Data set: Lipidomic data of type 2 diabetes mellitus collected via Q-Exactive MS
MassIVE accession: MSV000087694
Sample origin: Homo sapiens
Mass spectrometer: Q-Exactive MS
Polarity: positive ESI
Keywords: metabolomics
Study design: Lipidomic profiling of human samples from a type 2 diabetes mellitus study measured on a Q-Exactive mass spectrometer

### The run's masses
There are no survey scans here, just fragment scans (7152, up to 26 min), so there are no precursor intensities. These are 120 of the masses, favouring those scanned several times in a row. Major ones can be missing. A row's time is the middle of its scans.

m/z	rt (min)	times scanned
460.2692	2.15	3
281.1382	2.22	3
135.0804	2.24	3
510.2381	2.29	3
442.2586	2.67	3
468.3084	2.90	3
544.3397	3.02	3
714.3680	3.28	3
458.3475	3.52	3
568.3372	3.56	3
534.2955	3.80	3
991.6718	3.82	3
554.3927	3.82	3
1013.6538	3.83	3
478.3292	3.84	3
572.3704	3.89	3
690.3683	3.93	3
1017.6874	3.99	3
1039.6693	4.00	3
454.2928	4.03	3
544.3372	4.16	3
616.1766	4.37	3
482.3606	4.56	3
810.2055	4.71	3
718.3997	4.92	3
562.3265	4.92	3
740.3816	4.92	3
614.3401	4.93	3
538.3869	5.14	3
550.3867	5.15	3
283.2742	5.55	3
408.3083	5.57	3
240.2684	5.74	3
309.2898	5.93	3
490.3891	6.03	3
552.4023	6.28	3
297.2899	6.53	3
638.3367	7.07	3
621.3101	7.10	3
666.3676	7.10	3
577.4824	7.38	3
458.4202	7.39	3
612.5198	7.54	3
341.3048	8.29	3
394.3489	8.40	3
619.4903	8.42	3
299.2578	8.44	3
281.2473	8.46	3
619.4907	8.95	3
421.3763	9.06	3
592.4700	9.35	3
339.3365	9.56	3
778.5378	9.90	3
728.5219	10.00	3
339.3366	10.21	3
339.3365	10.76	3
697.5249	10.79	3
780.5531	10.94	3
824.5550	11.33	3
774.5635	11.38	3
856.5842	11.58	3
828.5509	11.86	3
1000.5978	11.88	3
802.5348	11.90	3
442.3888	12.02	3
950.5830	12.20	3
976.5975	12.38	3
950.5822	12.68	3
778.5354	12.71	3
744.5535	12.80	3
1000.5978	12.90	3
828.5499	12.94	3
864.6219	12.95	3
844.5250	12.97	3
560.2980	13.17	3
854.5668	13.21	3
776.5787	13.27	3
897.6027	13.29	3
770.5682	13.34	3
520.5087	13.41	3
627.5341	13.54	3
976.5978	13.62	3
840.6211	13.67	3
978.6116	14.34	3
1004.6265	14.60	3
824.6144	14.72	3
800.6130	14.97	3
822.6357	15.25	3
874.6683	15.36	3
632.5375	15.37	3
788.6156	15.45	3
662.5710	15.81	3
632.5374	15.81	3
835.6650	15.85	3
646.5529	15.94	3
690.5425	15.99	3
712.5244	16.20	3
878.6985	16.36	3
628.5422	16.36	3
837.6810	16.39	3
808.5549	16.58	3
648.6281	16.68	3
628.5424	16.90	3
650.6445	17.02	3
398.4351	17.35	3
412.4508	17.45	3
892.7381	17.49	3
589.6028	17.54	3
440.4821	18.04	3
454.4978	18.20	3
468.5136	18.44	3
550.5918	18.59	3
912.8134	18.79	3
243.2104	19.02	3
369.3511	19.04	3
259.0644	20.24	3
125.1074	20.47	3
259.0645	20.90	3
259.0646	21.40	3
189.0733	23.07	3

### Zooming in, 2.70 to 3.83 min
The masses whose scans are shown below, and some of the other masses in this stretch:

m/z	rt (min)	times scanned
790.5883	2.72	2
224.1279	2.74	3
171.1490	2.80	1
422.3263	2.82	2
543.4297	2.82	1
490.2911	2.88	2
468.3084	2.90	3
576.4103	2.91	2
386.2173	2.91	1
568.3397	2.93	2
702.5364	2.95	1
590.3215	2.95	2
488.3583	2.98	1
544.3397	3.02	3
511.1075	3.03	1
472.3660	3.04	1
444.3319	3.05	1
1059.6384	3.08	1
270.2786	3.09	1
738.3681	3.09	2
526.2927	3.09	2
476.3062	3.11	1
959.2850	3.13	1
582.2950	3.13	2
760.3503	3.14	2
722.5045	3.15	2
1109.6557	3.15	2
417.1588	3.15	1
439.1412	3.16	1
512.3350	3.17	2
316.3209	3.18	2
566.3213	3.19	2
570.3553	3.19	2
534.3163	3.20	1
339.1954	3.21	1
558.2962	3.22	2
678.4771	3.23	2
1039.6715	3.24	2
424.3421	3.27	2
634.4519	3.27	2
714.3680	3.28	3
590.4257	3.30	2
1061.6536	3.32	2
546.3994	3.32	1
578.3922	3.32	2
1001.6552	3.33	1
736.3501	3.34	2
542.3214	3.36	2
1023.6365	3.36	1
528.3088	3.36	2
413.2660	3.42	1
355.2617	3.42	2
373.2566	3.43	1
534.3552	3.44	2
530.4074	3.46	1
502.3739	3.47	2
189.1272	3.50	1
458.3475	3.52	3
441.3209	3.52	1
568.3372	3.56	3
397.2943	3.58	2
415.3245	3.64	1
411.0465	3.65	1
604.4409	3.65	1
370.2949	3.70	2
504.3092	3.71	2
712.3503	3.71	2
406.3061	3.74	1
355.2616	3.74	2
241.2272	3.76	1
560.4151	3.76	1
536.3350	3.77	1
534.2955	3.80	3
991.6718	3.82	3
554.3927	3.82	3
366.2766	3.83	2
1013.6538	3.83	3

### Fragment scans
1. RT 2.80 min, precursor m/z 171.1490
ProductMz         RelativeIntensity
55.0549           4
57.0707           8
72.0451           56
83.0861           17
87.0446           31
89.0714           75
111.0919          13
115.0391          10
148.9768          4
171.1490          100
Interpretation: Ion C9H19N2O+, likely [M+H]+ of C9H18N2O; structure open. Estimated probability 0.89.
Candidates for C9H18N2O [M+H]+, with the chance of each: 3-Cyclohexyl-1,1-dimethylurea, CN(C)C(=O)NC1CCCCC1 (0.28); none of these (0.72)
Annotated peaks: 55.0549 C4H7+ (loss of C5H12N2O); 57.0707 C4H9+ (loss of C5H10N2O); 72.0451 C3H6NO+ (loss of C6H13N); 83.0861 C6H11+ (loss of C3H8N2O); 89.0714 C3H9N2O+ (loss of C6H10); 111.0919 C6H11N2+ (loss of C3H8O); 171.1490 C9H19N2O+ precursor

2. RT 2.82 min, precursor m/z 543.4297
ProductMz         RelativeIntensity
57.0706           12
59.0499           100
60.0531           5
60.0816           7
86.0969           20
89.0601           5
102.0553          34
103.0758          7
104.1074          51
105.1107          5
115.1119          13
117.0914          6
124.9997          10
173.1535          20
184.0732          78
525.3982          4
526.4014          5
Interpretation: Fragments with one fitting formula: 117.0914 C6H13O2+, 115.1119 C7H15O+, 104.1074 C5H14NO+, 103.0758 C5H11O2+, 102.0553 C4H8NO2+, 86.0969 C5H12N+.

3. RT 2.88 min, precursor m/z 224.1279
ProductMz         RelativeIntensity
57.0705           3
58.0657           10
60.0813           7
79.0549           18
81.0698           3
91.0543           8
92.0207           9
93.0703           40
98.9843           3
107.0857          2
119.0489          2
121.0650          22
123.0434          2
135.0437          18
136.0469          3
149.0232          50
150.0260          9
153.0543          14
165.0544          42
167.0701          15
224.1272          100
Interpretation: Precursor loses C3H9N to 165.0544. Fragments with one fitting formula: 121.0650 C8H9O+, 93.0703 C7H9+, 91.0543 C7H7+, 81.0698 C6H9+, 79.0549 C6H7+, 60.0813 C3H10N+, 58.0657 C3H8N+, 57.0705 C4H9+.

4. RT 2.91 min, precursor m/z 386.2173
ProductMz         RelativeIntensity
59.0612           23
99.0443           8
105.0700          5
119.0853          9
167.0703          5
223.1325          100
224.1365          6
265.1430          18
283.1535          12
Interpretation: Best ion formula, uncertain: C19H32NO7+. Estimated probability 0.66.
Annotated peaks: 99.0443 C5H7O2+; 105.0700 C8H9+; 119.0853 C9H11+; 167.0703 C9H11O3+; 223.1325 C13H19O3+ (loss of C6H13NO4)

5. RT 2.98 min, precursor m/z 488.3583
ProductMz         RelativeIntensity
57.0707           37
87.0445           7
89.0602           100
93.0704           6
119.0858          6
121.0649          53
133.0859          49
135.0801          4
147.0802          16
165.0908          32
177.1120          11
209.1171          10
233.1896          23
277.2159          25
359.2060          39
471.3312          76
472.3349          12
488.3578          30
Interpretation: Likely CC(C)(C)CC(C)(C)c1ccc(OCCOCCOCCOCCOCCOCCO)cc1 (C26H46O7, [M+NH4]+). Estimated probability 0.78.
Candidates for C26H46O7 [M+NH4]+, with the chance of each: CC(C)(C)CC(C)(C)c1ccc(OCCOCCOCCOCCOCCOCCO)cc1 (0.78); none of these (0.22)
Annotated peaks: 57.0707 C4H9+; 87.0445 C4H7O2+; 93.0704 C7H9+; 119.0858 C9H11+; 121.0649 C8H9O+; 135.0801 C9H11O+; 147.0802 C10H11O+; 165.0908 C10H13O2+; 209.1171 C12H17O3+; 471.3312 C26H47O7+ (loss of NH3); 488.3578 C26H50NO7+ precursor

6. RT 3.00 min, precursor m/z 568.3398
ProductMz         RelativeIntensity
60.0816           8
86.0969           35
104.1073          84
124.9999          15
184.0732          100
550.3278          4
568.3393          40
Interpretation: Lipid: LPC 22:6 (C30H50NO7P, [M+H]+). The chain is known only by its carbons and double bonds.
Annotated peaks: 60.0816 C3H10N+; 86.0969 C5H12N+; 104.1073 C5H14NO+; 124.9999 C2H6O4P+; 184.0732 C5H15NO4P+; 568.3393 C30H51NO7P+ precursor

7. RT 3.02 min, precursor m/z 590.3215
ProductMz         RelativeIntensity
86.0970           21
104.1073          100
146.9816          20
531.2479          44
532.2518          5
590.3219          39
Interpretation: Appears at about the same time as scan 6, and together they fit one molecule, C30H50NO7P, as [M+H]+ there and [M+Na]+ here. A weak lead: LPC 22:6, C30H50NO7P, [M+Na]+. Estimated probability 0.70.
Annotated peaks: 86.0970 C5H12N+; 104.1073 C5H14NO+; 146.9816 C2H5NaO4P+; 531.2479 C27H41NaO7P+ (loss of C3H9N); 590.3219 C30H50NNaO7P+ precursor

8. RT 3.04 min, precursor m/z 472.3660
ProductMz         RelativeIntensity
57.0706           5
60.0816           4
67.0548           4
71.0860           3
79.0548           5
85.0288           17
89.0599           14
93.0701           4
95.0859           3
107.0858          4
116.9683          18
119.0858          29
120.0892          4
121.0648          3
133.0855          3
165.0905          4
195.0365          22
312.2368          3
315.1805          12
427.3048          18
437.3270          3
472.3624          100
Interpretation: Fragments with one fitting formula: 121.0648 C8H9O+, 119.0858 C9H11+, 107.0858 C8H11+, 95.0859 C7H11+, 93.0701 C7H9+, 89.0599 C4H9O2+, 85.0288 C4H5O2+, 79.0548 C6H7+, 71.0860 C5H11+, 67.0548 C5H7+, 57.0706 C4H9+.

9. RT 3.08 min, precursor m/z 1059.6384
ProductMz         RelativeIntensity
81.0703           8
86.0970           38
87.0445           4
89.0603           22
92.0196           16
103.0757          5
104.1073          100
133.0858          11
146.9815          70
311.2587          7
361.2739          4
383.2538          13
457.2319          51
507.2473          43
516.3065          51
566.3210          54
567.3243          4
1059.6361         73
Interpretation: Fragments with one fitting formula: 133.0858 C6H13O3+, 104.1073 C5H14NO+, 89.0603 C4H9O2+, 86.0970 C5H12N+, 81.0703 C6H9+.

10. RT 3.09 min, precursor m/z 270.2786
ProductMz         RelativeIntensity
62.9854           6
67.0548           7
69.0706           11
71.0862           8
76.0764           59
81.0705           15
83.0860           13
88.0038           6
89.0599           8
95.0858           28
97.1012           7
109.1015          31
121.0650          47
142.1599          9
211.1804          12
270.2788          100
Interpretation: Best ion formula, uncertain: C17H36NO+. Estimated probability 0.87.
Annotated peaks: 67.0548 C5H7+; 69.0706 C5H9+; 71.0862 C5H11+ (loss of C12H25NO); 76.0764 C3H10NO+ (loss of C14H26); 81.0705 C6H9+; 83.0860 C6H11+ (loss of C11H25NO); 95.0858 C7H11+; 97.1012 C7H13+ (loss of C10H23NO); 109.1015 C8H13+; 142.1599 C9H20N+ (loss of C8H16O); 270.2788 C17H36NO+ precursor

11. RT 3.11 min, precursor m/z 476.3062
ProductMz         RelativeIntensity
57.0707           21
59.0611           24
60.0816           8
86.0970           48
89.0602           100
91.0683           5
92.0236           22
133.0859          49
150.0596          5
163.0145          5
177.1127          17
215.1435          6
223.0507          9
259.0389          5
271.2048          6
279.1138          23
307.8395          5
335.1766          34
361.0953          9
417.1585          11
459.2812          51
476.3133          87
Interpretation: Precursor loses NH3 to 459.2812. Fragments with one fitting formula: 133.0859 C6H13O3+, 89.0602 C4H9O2+, 86.0970 C5H12N+.

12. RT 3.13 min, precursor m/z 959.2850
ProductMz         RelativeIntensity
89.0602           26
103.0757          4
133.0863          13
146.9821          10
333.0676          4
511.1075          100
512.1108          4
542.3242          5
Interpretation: Fragments with one fitting formula: 133.0863 C6H13O3+, 89.0602 C4H9O2+.

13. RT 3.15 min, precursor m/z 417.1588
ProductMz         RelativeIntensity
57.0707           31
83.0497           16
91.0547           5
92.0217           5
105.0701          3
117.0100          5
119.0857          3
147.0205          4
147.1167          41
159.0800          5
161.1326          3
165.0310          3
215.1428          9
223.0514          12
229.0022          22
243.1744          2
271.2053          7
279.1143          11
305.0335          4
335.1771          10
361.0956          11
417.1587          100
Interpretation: Tentatively CC(C)(C)c1ccc(OP2OCC3(COP(O)OC3)CO2)c(C(C)(C)C)c1 or a related isomer (C19H30O6P2, [M+H]+). Estimated probability 0.51.
Candidates for C19H30O6P2 [M+H]+, with the chance of each: CC(C)(C)c1ccc(OP2OCC3(COP(O)OC3)CO2)c(C(C)(C)C)c1 (0.39); none of these (0.61)
Annotated peaks: 57.0707 C4H9+; 83.0497 C5H7O+; 91.0547 C7H7+; 105.0701 C8H9+; 119.0857 C9H11+; 147.0205 C5H8O3P+; 147.1167 C11H15+; 159.0800 C11H11O+; 161.1326 C12H17+; 215.1428 C15H19O+; 229.0022 C5H11O6P2+ (loss of C14H20); 243.1744 C17H23O+ (loss of C2H8O5P2); 279.1143 C15H20O3P+ (loss of C4H11O3P); 305.0335 C11H15O6P2+ (loss of C8H16); 335.1771 C19H28O3P+ (loss of H3O3P); 417.1587 C19H31O6P2+ precursor

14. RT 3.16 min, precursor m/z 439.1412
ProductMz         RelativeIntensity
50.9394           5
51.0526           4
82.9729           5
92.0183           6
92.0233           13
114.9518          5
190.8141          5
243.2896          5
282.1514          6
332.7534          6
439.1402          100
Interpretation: Elutes with scan 13, and the two masses fit one molecule, C19H30O6P2, as [M+H]+ there and [M+Na]+ here. So this ion is probably C19H30NaO6P2+.

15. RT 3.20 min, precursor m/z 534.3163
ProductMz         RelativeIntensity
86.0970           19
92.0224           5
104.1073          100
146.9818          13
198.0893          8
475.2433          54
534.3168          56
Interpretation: A weak lead: LPC 16:0;O, C24H50NO8P, [M+Na]+. Estimated probability 0.95.
Annotated peaks: 86.0970 C5H12N+; 104.1073 C5H14NO+; 146.9818 C2H5NaO4P+; 475.2433 C21H41NaO8P+ (loss of C3H9N); 534.3168 C24H50NNaO8P+ precursor

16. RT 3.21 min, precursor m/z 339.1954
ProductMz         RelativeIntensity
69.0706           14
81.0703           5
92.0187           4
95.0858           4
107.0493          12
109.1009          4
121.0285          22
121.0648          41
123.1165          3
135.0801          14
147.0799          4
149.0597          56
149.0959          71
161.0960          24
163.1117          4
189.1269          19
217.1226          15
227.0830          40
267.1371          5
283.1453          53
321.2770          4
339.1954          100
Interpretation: Ion C22H27O3+, likely [M+H]+ of C22H26O3; structure open. Estimated probability 0.72.
Annotated peaks: 69.0706 C5H9+; 81.0703 C6H9+; 95.0858 C7H11+; 107.0493 C7H7O+; 109.1009 C8H13+; 121.0285 C7H5O2+; 121.0648 C8H9O+; 123.1165 C9H15+; 135.0801 C9H11O+; 147.0799 C10H11O+ (loss of C12H16O2); 149.0597 C9H9O2+ (loss of C13H18O); 149.0959 C10H13O+ (loss of C12H14O2); 161.0960 C11H13O+ (loss of C11H14O2); 163.1117 C11H15O+ (loss of C11H12O2); 189.1269 C13H17O+ (loss of C9H10O2); 217.1226 C14H17O2+ (loss of C8H10O); 339.1954 C22H27O3+ precursor

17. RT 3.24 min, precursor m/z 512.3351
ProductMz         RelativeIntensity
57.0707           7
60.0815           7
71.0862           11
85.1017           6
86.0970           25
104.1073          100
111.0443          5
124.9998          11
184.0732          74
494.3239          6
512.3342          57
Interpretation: Comes out with scan 15, and the two masses fit one molecule, C24H50NO8P, as [M+Na]+ there and [M+H]+ here. A weak lead: LPC 16:0;O, C24H50NO8P, [M+H]+. Estimated probability 0.97.
Annotated peaks: 57.0707 C4H9+; 60.0815 C3H10N+; 71.0862 C5H11+; 85.1017 C6H13+; 86.0970 C5H12N+; 104.1073 C5H14NO+; 111.0443 C6H7O2+; 124.9998 C2H6O4P+; 184.0732 C5H15NO4P+; 494.3239 C24H49NO7P+ (loss of H2O); 512.3342 C24H51NO8P+ precursor

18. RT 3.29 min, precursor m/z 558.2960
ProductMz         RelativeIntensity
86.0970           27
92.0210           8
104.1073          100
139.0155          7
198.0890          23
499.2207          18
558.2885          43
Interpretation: A weak lead: LPC 18:2, C26H50NO7P, [M+K]+. Estimated probability 0.57.
Annotated peaks: 86.0970 C5H12N+; 104.1073 C5H14NO+

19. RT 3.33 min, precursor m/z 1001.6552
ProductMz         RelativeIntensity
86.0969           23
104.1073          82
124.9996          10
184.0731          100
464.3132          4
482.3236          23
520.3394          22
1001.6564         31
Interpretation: Fragments with one fitting formula: 104.1073 C5H14NO+, 86.0969 C5H12N+.

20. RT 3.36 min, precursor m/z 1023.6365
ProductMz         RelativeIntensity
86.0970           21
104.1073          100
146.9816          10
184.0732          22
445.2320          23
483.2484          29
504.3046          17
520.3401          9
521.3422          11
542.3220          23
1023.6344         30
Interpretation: Fragments with one fitting formula: 104.1073 C5H14NO+, 86.0970 C5H12N+.

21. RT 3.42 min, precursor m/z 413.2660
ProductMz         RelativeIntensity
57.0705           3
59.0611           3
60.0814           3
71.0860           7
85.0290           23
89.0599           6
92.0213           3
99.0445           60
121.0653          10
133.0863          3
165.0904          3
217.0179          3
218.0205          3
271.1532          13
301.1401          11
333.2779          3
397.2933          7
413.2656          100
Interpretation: Fragments with one fitting formula: 121.0653 C8H9O+, 99.0445 C5H7O2+, 89.0599 C4H9O2+, 85.0290 C4H5O2+, 71.0860 C5H11+.

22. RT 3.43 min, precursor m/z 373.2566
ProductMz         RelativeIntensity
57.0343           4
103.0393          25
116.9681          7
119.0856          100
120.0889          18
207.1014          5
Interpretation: Fragments with one fitting formula: 119.0856 C9H11+, 103.0393 C4H7O3+.

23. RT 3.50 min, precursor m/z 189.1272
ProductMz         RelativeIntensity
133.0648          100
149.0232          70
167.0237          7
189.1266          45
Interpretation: Best ion formula, uncertain: C13H17O+. This spectrum alone may not be enough to confirm it. Estimated probability 0.81.
Annotated peaks: 133.0648 C9H9O+ (loss of C4H8); 189.1266 C13H17O+ precursor

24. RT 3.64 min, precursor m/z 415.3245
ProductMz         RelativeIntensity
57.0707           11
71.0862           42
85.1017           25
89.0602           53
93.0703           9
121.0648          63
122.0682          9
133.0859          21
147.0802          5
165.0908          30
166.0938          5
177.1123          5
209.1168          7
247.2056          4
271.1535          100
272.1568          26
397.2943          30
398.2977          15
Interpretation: Fragments with one fitting formula: 133.0859 C6H13O3+, 121.0648 C8H9O+, 93.0703 C7H9+, 89.0602 C4H9O2+, 85.1017 C6H13+, 71.0862 C5H11+.

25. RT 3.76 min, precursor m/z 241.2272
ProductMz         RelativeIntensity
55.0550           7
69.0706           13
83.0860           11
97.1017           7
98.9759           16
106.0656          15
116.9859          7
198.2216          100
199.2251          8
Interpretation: Best ion formula, uncertain: C14H29N2O+. Estimated probability 0.68.
Annotated peaks: 55.0550 C4H7+ (loss of C10H22N2O); 69.0706 C5H9+ (loss of C9H20N2O); 83.0860 C6H11+ (loss of C8H18N2O); 97.1017 C7H13+ (loss of C7H16N2O); 106.0656 C7H8N+; 198.2216 C13H28N+ (loss of HNCO)

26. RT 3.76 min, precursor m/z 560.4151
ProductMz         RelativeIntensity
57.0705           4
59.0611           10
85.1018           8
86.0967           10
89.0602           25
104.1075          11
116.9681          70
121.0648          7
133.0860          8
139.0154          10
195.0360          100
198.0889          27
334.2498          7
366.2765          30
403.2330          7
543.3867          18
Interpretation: Ion C30H58NO8+, likely [M+NH4]+ of C30H54O8; structure open.

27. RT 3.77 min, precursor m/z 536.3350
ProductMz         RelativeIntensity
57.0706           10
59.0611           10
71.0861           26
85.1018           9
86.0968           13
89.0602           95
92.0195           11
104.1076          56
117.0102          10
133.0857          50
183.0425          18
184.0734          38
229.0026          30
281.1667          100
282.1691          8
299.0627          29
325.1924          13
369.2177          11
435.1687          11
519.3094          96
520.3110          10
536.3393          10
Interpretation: Precursor loses NH3 to 519.3094. Fragments with one fitting formula: 104.1076 C5H14NO+, 89.0602 C4H9O2+, 86.0968 C5H12N+, 85.1018 C6H13+, 71.0861 C5H11+.

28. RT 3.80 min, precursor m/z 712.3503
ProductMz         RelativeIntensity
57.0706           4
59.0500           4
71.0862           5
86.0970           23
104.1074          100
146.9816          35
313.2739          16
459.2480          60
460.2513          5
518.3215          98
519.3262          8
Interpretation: Formula candidates: C43H54NO4S2+ 0.17. Fragments with one fitting formula: 104.1074 C5H14NO+, 86.0970 C5H12N+.

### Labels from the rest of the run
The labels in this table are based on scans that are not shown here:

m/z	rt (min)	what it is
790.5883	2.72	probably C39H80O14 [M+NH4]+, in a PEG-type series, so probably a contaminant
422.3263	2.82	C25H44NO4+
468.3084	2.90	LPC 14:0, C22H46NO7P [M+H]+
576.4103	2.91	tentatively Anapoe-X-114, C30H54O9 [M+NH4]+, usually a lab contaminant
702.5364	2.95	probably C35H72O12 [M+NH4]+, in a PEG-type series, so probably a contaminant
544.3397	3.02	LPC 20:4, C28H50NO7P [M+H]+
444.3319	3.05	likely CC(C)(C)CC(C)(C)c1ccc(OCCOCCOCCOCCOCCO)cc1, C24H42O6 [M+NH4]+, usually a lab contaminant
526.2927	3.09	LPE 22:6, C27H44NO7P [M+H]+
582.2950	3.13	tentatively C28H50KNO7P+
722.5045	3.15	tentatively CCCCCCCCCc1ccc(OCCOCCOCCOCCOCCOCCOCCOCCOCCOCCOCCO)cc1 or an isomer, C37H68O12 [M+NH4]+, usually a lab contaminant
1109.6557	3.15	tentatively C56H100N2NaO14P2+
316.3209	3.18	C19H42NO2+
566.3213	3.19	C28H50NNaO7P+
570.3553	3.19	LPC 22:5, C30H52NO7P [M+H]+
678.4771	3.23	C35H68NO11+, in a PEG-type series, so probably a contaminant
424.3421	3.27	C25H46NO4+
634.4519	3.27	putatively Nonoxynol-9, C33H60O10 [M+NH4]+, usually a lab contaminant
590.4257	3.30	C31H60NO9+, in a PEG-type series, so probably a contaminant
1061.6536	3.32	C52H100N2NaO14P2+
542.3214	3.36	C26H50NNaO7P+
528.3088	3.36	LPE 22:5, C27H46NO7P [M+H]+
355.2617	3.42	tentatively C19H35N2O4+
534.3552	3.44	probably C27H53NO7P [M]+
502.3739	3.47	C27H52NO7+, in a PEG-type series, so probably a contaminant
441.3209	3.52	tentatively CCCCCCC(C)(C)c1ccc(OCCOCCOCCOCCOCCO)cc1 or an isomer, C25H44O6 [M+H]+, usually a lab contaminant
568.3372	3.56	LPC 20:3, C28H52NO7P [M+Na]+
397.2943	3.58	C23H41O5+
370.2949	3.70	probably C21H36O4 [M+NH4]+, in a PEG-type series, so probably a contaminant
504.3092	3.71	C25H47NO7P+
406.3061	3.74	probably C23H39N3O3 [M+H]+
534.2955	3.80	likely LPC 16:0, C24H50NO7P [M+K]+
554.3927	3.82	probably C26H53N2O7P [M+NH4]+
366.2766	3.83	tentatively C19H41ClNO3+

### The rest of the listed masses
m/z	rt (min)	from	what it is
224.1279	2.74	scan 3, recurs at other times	unknown (perhaps background, or a peak's tail)
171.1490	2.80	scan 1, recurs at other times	probably C9H18N2O [M+H]+ (perhaps background, or a peak's tail)
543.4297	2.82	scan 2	unknown
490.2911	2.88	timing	probably [M+Na]+ of the molecule that gives 468.3084 (LPC 14:0)
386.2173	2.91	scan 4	tentatively C19H32NO7+
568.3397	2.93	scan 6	LPC 22:6, C30H50NO7P [M+H]+
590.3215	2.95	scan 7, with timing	probably [M+Na]+ of the molecule that gives 568.3397 (LPC 22:6)
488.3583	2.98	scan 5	likely CC(C)(C)CC(C)(C)c1ccc(OCCOCCOCCOCCOCCOCCO)cc1, C26H46O7 [M+NH4]+, usually a lab contaminant
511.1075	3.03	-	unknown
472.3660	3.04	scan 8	unknown
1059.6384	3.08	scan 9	unknown
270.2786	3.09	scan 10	tentatively C17H36NO+
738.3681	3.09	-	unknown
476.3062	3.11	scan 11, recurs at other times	unknown (perhaps background, or a peak's tail)
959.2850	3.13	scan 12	unknown
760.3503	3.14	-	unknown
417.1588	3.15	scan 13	tentatively CC(C)(C)c1ccc(OP2OCC3(COP(O)OC3)CO2)c(C(C)(C)C)c1 or an isomer, C19H30O6P2 [M+H]+, usually a lab contaminant
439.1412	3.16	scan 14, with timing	probably [M+Na]+ of the molecule that gives 417.1588 (C19H30O6P2), usually a lab contaminant
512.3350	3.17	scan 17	tentatively LPC 16:0;O, C24H50NO8P [M+H]+
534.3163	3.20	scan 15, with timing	probably [M+Na]+ of the molecule that gives 512.3350 (tentatively LPC 16:0;O)
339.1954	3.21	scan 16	probably C22H26O3 [M+H]+
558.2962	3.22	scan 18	tentatively LPC 18:2, C26H50NO7P [M+K]+
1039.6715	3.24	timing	probably [2M+H]+ of the molecule that gives 558.2962 (tentatively LPC 18:2)
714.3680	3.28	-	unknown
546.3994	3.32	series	likely a PEG-type polymer or detergent, in a series with steps of C2H4O
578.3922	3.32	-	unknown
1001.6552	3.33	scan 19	unknown
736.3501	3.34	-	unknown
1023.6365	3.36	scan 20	unknown
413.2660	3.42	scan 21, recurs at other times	unknown (perhaps background, or a peak's tail)
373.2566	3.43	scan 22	unknown
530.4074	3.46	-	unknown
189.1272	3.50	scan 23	tentatively C13H17O+
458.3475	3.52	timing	probably [M+NH4]+ of the molecule that gives 441.3209 (tentatively CCCCCCC(C)(C)c1ccc(OCCOCCOCCOCCOCCO)cc1 or an isomer), usually a lab contaminant
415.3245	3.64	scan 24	unknown
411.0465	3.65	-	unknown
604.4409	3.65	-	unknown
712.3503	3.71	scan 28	unknown
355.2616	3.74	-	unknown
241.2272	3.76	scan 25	tentatively C14H29N2O+
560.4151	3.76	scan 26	probably C30H54O8 [M+NH4]+
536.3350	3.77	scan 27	unknown
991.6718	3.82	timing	probably [2M+H]+ of the molecule that gives 534.2955 (likely LPC 16:0)
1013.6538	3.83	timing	probably [2M+Na]+ of the molecule that gives 534.2955 (likely LPC 16:0)

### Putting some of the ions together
- At 2.90 min, 2 masses probably come from one molecule, LPC 14:0 (C22H46NO7P): 468.3084 [M+H]+ and 490.2911 [M+Na]+.
- At 2.93 min, 2 masses probably come from one molecule, LPC 22:6 (C30H50NO7P): 568.3397 [M+H]+ and 590.3215 [M+Na]+.
- At 3.15 min, 2 masses probably come from one molecule, tentatively CC(C)(C)c1ccc(OP2OCC3(COP(O)OC3)CO2)c(C(C)(C)C)c1 or an isomer (C19H30O6P2), usually a lab contaminant: 417.1588 [M+H]+ and 439.1412 [M+Na]+.
- At 3.17 min, 2 masses probably come from one molecule, tentatively LPC 16:0;O (C24H50NO8P): 512.3350 [M+H]+ and 534.3163 [M+Na]+.
- At 3.22 min, 2 masses probably come from one molecule, tentatively LPC 18:2 (C26H50NO7P): 558.2962 [M+K]+ and 1039.6715 [2M+H]+.
- At 3.52 min, 2 masses probably come from one molecule, tentatively CCCCCCC(C)(C)c1ccc(OCCOCCOCCOCCOCCO)cc1 or an isomer (C25H44O6), usually a lab contaminant: 441.3209 [M+H]+ and 458.3475 [M+NH4]+.
- At 3.80 min, 3 masses probably come from one molecule, likely LPC 16:0 (C24H50NO7P): 534.2955 [M+K]+, 991.6718 [2M+H]+ and 1013.6538 [2M+Na]+.